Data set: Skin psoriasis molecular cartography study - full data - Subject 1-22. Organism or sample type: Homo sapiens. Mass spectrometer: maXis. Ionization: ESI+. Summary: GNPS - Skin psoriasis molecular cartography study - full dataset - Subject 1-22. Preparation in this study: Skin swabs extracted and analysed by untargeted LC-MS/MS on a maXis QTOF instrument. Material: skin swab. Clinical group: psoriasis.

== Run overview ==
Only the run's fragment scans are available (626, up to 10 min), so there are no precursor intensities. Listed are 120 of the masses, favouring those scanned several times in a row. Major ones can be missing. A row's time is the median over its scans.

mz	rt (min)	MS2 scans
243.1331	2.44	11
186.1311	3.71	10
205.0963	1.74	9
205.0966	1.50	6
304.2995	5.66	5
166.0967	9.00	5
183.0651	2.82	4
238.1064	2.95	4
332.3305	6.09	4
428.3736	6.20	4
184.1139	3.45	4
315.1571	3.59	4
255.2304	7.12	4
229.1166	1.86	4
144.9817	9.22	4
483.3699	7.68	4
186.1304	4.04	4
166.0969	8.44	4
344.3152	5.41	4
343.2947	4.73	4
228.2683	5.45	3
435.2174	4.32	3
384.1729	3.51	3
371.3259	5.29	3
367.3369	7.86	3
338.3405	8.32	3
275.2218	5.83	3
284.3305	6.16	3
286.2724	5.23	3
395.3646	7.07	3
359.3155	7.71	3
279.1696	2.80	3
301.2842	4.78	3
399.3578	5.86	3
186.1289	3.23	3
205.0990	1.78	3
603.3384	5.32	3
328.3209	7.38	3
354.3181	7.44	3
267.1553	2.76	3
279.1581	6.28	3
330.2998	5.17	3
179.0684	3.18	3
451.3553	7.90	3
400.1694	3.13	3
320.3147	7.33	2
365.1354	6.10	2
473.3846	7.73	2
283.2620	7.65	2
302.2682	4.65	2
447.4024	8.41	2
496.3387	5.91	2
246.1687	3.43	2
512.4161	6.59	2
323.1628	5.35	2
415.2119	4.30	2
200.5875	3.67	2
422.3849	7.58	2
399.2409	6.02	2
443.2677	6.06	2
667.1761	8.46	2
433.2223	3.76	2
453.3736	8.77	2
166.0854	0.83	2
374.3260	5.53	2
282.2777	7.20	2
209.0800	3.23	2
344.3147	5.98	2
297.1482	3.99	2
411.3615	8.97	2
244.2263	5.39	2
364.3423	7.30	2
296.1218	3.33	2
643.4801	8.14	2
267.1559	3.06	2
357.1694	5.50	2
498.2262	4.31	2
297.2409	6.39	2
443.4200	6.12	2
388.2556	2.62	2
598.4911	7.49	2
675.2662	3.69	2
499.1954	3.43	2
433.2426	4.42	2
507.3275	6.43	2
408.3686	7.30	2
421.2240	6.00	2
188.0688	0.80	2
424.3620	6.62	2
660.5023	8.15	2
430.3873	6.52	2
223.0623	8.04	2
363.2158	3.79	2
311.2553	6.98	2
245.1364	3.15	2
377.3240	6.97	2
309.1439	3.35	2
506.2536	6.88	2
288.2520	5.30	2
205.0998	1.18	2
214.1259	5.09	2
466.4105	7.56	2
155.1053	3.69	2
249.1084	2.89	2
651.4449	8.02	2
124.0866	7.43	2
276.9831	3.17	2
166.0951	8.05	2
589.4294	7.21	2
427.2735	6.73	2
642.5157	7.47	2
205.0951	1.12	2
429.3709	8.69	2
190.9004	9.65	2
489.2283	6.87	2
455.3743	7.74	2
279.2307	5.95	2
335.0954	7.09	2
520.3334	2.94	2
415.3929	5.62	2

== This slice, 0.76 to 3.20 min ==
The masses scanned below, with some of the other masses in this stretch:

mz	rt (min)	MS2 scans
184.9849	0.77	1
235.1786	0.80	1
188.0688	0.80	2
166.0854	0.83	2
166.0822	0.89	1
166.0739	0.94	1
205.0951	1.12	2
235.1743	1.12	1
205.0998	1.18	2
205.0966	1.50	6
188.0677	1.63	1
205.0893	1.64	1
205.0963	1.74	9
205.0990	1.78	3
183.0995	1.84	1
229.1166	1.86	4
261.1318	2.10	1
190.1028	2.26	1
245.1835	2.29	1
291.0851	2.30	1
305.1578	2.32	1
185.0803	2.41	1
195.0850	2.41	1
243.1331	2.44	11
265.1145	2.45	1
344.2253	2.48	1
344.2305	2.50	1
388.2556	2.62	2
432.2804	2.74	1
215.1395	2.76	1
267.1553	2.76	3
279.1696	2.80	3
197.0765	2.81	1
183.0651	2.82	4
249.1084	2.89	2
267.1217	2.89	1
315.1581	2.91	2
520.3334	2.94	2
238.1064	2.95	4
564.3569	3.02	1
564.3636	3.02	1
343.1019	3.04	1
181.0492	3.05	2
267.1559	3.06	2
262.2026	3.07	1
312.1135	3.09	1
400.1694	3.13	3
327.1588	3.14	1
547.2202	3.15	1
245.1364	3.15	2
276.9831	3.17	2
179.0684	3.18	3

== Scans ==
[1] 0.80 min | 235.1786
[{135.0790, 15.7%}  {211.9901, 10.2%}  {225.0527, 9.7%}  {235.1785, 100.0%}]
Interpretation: Ion formula probably C14H23N2O+. A better scan would help confirm this.

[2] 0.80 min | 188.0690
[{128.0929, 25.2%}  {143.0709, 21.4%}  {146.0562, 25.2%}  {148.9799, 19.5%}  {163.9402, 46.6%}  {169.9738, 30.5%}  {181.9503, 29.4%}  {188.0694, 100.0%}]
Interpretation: Ion formula probably C11H10NO2+. A better scan would help confirm this. Much of the strong signal is not assigned to this ion.

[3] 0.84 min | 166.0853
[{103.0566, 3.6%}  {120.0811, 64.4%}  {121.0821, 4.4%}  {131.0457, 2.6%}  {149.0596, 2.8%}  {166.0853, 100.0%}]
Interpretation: [M+H]+ of C9H11NO2, probably Phenylalanine, NC(Cc1ccccc1)C(=O)O. A better scan would help confirm this. Estimated probability 0.75.
Peak assignments: 120.0811 C8H10N+ phenylalanine immonium | 149.0596 C9H9O2+ (NH3 lost) | 166.0853 C9H12NO2+ (precursor)
Possible structures for C9H11NO2 [M+H]+ (probability): Phenylalanine, NC(Cc1ccccc1)C(=O)O 75% | none of these 25%

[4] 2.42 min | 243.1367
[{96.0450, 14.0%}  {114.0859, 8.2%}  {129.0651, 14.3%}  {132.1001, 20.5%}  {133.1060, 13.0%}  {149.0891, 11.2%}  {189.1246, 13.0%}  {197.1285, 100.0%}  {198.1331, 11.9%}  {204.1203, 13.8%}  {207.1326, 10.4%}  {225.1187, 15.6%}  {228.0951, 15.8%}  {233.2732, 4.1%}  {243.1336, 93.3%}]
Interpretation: Ion formula probably C14H20NaO2+. A better scan would help confirm this.

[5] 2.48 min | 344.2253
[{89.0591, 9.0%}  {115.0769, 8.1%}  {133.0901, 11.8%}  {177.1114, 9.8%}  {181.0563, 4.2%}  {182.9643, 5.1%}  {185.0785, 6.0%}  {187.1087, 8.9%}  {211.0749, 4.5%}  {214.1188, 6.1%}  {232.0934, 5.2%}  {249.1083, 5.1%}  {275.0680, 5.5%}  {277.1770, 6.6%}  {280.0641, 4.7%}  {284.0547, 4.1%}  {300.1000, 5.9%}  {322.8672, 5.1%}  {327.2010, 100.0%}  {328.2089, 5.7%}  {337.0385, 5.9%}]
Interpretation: [M+NH4]+ of C14H30O8, probably heptaethylene glycol, OCCOCCOCCOCCOCCOCCOCCO. A better scan would help confirm this. Estimated probability 0.83.
Peak assignments: 89.0591 C4H9O2+ (*CCOCCO) | 177.1114 C8H17O4+ (*CCOCCOCCOCCO) | 327.2010 C14H31O8+ (NH3 lost)
Possible structures for C14H30O8 [M+NH4]+ (probability): heptaethylene glycol, OCCOCCOCCOCCOCCOCCOCCO 83% | none of these 17%

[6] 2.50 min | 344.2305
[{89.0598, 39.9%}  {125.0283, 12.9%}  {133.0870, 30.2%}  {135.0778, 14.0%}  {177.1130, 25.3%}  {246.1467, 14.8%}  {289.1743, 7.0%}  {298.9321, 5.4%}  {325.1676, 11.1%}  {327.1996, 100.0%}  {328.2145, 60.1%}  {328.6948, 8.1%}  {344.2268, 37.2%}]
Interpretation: [M+NH4]+ of C14H30O8, probably heptaethylene glycol, OCCOCCOCCOCCOCCOCCOCCO. A better scan would help confirm this. Estimated probability 0.72.
Peak assignments: 89.0598 C4H9O2+ (*CCOCCO) | 133.0870 C6H13O3+ (*CCOCCOCCO) | 177.1130 C8H17O4+ (*CCOCCOCCOCCO) | 327.1996 C14H31O8+ (NH3 lost) | 344.2268 C14H34NO8+ (precursor)
Possible structures for C14H30O8 [M+NH4]+ (probability): heptaethylene glycol, OCCOCCOCCOCCOCCOCCOCCO 72% | none of these 28%

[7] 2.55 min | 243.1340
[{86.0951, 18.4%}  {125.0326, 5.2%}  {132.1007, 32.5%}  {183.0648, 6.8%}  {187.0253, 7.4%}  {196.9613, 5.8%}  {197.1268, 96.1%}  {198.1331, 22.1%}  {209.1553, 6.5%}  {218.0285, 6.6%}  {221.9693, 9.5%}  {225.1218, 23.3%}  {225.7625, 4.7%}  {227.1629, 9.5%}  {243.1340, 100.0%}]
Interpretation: C11H19N2O4+; most likely C11H18N2O4 as [M+H]+. No structure assigned. Estimated probability 0.92. Class: Carboxylic acids and derivatives. A better scan would help confirm this.
Peak assignments: 86.0951 C5H12N+ (C6H7NO4 lost) | 132.1007 C6H14NO2+ (C5H5NO2 lost) | 183.0648 C9H11O4+ (C2H8N2 lost) | 197.1268 C10H17N2O2+ (CH2O2 lost) | 225.1218 C11H17N2O3+ (H2O lost) | 243.1340 C11H19N2O4+ (precursor)
Possible structures for C11H18N2O4 [M+H]+ (probability): Pyroglutamylleucine, CC(C)CC(NC(=O)C1CCC(=O)N1)C(=O)O 31% | PyroglutamylIsoleucine, CCC(C)C(NC(=O)C1CCC(=O)N1)C(=O)O 26% | 2-[(5-oxopyrrolidine-2-carbonyl)amino]hexanoic acid, CCCCC(NC(=O)C1CCC(=O)N1)C(=O)O 9% | none of these 34%

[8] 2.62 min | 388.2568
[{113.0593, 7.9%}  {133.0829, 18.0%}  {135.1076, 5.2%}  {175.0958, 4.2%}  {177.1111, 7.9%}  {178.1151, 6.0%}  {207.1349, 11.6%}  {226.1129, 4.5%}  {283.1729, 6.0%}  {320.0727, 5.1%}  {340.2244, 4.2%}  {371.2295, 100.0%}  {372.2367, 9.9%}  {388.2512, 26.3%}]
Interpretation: [M+NH4]+ of C16H34O9, probably Octaethylene glycol, OCCOCCOCCOCCOCCOCCOCCOCCO. A better scan would help confirm this. Estimated probability 0.72.
Peak assignments: 113.0593 C6H9O2+ | 175.0958 C8H15O4+ | 177.1111 C8H17O4+ (*CCOCCOCCOCCO) | 283.1729 C12H27O7+ (*OCCOCCOCCOCCOCCOCCO) | 371.2295 C16H35O9+ (NH3 lost) | 388.2512 C16H38NO9+ (precursor)
Possible structures for C16H34O9 [M+NH4]+ (probability): Octaethylene glycol, OCCOCCOCCOCCOCCOCCOCCOCCO 72% | none of these 28%

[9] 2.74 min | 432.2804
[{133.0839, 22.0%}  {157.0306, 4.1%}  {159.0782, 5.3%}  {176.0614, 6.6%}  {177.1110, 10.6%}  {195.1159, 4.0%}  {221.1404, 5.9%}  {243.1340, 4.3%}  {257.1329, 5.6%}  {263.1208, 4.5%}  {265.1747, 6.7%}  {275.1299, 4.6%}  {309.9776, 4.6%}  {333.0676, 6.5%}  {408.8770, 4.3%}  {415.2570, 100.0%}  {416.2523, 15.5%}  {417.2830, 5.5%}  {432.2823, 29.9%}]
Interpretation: Ion formula probably C18H42NO10+. This ion alone may not settle the call.

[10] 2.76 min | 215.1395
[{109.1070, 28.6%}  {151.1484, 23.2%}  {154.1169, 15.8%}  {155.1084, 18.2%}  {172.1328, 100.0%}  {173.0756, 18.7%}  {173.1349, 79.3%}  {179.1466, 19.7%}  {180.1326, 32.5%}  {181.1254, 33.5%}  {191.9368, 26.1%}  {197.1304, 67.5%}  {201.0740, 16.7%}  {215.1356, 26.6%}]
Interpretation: Ion formula C10H19N2O3+; adduct and structure open. A better scan would help confirm this. Much of the strong signal is not assigned to this ion.

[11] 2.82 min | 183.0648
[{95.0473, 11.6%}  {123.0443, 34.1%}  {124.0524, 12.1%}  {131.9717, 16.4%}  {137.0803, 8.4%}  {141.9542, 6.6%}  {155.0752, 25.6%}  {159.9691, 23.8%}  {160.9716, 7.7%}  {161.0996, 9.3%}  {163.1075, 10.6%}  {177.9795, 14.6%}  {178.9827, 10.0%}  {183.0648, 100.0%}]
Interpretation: [M+H]+ of C9H10O4; a weak lead is Syringaldehyde, COc1cc(C=O)cc(OC)c1O or something close to it.

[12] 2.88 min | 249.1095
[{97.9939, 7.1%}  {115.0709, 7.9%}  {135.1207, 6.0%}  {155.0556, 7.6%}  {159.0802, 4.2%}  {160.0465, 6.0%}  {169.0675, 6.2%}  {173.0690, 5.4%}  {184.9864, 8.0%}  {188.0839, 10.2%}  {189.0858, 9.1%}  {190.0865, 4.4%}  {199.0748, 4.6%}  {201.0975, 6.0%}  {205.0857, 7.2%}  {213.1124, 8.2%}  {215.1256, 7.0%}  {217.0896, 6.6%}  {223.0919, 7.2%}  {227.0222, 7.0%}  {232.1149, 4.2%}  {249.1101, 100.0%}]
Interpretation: Ion formula probably C12H18NaO4+.

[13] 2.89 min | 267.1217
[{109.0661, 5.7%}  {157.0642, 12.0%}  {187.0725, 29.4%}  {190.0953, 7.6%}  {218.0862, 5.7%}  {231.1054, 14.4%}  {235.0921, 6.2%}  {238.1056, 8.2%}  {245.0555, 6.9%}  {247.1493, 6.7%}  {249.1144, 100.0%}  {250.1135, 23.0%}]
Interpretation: Ion formula probably C14H19O5+. A better scan would help confirm this.

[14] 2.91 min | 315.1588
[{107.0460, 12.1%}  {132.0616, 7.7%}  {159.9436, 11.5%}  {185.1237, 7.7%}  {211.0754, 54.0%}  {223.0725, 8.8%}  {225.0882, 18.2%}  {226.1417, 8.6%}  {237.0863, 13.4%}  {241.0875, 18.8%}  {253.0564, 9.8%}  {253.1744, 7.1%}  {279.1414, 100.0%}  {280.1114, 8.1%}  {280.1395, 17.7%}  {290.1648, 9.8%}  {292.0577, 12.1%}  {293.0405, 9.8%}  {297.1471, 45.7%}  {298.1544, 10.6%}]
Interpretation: C19H23O4+; most likely C19H22O4 as [M+H]+. No structure assigned.

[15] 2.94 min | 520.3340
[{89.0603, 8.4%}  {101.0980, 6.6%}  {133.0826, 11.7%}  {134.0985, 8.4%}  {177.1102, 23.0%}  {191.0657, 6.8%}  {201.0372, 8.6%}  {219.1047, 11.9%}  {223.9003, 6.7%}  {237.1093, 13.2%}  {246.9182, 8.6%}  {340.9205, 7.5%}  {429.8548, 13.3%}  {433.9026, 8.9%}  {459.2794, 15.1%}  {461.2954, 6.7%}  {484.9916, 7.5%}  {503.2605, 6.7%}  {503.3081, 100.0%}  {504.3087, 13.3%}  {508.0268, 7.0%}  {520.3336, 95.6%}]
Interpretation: [M+NH4]+ of C22H46O12; best candidate, uncertain: undecaethylene glycol, OCCOCCOCCOCCOCCOCCOCCOCCOCCOCCOCCO. A better scan would help confirm this. Estimated probability 0.69.
Peak assignments: 89.0603 C4H9O2+ | 219.1047 C16H13N+• | 459.2794 C20H43O11+ (C2H7NO lost) | 503.3081 C22H47O12+ (NH3 lost) | 520.3336 C22H50NO12+ (precursor)
Possible structures for C22H46O12 [M+NH4]+ (probability): undecaethylene glycol, OCCOCCOCCOCCOCCOCCOCCOCCOCCOCCOCCO 69% | none of these 31%

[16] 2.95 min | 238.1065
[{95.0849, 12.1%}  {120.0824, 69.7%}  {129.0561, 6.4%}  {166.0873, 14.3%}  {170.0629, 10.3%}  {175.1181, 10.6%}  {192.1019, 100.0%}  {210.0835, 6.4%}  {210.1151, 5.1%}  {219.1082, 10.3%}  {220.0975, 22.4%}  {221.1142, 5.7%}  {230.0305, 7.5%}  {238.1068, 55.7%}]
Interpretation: C12H16NO4+; most likely C12H15NO4 as [M+H]+. No structure assigned. Estimated probability 0.92. Class: Carboxylic acids and derivatives. A better scan would help confirm this.
Peak assignments: 95.0849 C7H11+ (C5H5NO4 lost) | 166.0873 C9H12NO2+ (C3H4O2 lost) | 192.1019 C11H14NO2+ (CH2O2 lost) | 220.0975 C12H14NO3+ (H2O lost) | 238.1068 C12H16NO4+ (precursor)
Possible structures for C12H15NO4 [M+H]+ (probability): N-lactoyl-phenylalanine, CC(O)C(=O)NC(Cc1ccccc1)C(=O)O 29% | 3-hydroxypropionyl phenylalanine, O=C(CCO)NC(Cc1ccccc1)C(=O)O 5% | none of these 66%

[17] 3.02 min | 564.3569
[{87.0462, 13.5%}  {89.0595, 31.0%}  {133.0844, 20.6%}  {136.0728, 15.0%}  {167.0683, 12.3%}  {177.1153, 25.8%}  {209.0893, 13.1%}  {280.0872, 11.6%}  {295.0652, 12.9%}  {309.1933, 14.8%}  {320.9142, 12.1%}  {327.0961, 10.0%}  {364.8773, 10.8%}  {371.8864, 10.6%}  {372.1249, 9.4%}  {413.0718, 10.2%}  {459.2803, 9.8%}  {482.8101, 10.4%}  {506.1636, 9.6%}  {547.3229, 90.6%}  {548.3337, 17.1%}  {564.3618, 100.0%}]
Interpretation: Ion formula probably C24H54NO13+.

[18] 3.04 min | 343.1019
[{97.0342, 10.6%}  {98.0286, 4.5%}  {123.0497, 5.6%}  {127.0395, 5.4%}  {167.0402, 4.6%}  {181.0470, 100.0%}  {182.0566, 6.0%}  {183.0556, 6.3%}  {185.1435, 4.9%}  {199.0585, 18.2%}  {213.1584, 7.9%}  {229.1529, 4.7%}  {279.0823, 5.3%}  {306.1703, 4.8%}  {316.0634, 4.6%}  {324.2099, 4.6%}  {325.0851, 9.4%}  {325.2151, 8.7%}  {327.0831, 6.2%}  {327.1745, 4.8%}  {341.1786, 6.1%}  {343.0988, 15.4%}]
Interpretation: Ion formula C15H19O9+; adduct and structure open. A better scan would help confirm this. Much of the strong signal is not assigned to this ion.

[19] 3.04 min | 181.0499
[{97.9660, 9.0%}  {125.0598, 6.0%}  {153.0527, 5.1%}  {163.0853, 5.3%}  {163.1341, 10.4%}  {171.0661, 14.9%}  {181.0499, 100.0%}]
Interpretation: Ion formula probably C9H9O4+.

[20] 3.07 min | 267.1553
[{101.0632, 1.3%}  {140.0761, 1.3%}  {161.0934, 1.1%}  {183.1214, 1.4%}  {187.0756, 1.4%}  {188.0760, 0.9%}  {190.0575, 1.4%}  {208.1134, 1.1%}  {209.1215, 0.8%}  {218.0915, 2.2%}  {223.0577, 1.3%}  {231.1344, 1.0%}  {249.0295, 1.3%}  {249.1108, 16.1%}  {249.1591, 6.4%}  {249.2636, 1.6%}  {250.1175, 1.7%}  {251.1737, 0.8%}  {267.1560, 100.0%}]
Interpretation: Ion formula probably C13H24NaO4+. A better scan would help confirm this.

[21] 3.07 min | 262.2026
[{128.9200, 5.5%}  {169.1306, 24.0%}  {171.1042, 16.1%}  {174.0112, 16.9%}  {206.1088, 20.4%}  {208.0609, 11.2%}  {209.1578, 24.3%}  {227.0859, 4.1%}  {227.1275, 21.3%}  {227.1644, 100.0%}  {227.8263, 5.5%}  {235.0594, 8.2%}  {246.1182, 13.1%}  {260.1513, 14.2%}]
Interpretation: Ion formula C13H28NO4+; adduct and structure open. A better scan would help confirm this.

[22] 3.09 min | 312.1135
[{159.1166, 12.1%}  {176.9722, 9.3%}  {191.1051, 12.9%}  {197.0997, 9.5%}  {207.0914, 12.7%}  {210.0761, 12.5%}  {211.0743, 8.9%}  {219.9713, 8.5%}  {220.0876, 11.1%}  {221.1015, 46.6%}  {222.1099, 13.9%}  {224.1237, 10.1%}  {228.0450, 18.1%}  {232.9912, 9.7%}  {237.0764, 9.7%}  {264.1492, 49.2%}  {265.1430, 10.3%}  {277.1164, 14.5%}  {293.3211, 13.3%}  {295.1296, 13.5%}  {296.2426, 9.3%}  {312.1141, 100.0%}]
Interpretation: Ion formula probably C17H18N3OS+. A better scan would help confirm this.

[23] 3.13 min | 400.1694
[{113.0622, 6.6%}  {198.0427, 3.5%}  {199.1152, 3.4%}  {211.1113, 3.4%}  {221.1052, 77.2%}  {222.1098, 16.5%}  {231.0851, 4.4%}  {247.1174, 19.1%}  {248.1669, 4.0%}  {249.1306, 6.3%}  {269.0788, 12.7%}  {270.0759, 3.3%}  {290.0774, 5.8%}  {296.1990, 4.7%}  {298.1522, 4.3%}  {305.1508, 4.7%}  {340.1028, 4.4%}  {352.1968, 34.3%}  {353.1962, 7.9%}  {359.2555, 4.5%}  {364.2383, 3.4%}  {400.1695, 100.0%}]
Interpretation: [M+H]+ of C21H25N3O3S, probably Quetiapine Sulfoxide, [O-][S+]1c2ccccc2N=C(N2CCN(CCOCCO)CC2)c2ccccc21. Estimated probability 0.85. Class: Benzothiazepines. A better scan would help confirm this.
Peak assignments: 199.1152 C11H19OS+ | 221.1052 C12H15NO3+• | 231.0851 C14H15OS+ (C7H11N3O2 lost) | 249.1306 C15H21OS+ (C6H5N3O2 lost) | 269.0788 C14H11N3O3+• | 296.1990 C20H26NO+ (CN2O2S lost) | 400.1695 C21H26N3O3S+ (precursor)
Possible structures for C21H25N3O3S [M+H]+ (probability): Quetiapine Sulfoxide, [O-][S+]1c2ccccc2N=C(N2CCN(CCOCCO)CC2)c2ccccc21 85% | none of these 15%

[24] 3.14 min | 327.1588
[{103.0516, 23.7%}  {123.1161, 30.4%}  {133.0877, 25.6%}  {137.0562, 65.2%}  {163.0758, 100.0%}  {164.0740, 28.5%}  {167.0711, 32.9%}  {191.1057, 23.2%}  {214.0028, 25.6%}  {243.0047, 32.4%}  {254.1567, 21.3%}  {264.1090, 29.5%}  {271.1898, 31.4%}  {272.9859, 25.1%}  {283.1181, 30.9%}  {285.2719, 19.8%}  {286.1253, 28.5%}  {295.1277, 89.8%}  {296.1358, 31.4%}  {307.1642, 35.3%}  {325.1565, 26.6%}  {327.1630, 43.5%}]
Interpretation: C20H23O4+; most likely C20H22O4 as [M+H]+. No structure assigned. Much of the strong signal is not assigned to this ion.

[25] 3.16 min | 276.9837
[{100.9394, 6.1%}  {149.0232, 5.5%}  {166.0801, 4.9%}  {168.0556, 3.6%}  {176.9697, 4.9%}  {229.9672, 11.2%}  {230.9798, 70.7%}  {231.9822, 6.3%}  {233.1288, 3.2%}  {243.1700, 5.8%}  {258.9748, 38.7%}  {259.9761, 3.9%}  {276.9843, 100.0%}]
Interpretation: Likely inorganic or metal-containing ion. Estimated probability 0.80.

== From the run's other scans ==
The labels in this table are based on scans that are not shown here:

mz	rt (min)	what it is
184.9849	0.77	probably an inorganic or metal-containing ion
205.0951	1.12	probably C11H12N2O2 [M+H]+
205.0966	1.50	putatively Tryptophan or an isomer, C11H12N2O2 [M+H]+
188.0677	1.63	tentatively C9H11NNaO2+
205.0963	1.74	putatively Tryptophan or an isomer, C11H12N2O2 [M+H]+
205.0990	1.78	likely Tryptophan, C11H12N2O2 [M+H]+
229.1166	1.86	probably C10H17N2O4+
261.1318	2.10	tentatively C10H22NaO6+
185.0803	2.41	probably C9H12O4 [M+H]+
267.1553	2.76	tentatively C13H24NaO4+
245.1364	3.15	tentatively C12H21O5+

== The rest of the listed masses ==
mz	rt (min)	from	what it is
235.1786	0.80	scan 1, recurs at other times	tentatively C14H23N2O+ (perhaps background, or a peak's tail)
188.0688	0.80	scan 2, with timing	tentatively C11H10NO2+ (the spectrum may be mixed), though it may just be [M+Na]+ of the molecule that gives 166.0854 (likely Phenylalanine)
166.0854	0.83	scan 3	likely Phenylalanine, C9H11NO2 [M+H]+
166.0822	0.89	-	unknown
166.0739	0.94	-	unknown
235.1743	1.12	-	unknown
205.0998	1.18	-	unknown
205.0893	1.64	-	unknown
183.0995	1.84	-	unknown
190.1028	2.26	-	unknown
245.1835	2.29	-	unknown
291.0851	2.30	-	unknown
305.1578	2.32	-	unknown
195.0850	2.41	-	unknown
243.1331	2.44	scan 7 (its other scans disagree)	probably C11H18N2O4 [M+H]+
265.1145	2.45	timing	probably [M+Na]+ of the molecule that gives 243.1331 (C11H18N2O4)
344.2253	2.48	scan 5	likely heptaethylene glycol, C14H30O8 [M+NH4]+, usually a lab contaminant
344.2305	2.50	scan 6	likely heptaethylene glycol, C14H30O8 [M+NH4]+, usually a lab contaminant
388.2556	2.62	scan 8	likely Octaethylene glycol, C16H34O9 [M+NH4]+, usually a lab contaminant
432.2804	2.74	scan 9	tentatively C18H42NO10+
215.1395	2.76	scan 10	probably C10H19N2O3+ (the spectrum may be mixed)
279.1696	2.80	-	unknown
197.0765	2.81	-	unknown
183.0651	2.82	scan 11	tentatively Syringaldehyde or an isomer, C9H10O4 [M+H]+
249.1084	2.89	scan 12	tentatively C12H18NaO4+
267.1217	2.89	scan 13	tentatively C14H19O5+
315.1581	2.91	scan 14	probably C19H22O4 [M+H]+
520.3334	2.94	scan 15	tentatively undecaethylene glycol, C22H46O12 [M+NH4]+, usually a lab contaminant
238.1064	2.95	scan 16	probably C12H15NO4 [M+H]+
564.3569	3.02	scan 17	tentatively C24H54NO13+
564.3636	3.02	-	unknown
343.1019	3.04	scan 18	probably C15H19O9+ (the spectrum may be mixed)
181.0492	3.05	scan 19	tentatively C9H9O4+
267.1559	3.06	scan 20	tentatively C13H24NaO4+
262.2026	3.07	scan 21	probably C13H28NO4+
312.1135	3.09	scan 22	tentatively C17H18N3OS+
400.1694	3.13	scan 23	likely Quetiapine Sulfoxide, C21H25N3O3S [M+H]+
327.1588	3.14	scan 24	probably C20H22O4 [M+H]+ (the spectrum may be mixed)
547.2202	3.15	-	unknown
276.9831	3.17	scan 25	probably an inorganic or metal-containing ion
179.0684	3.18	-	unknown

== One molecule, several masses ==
- At 2.44 min, 2 masses probably come from one molecule, C11H18N2O4: 243.1331 [M+H]+ and 265.1145 [M+Na]+.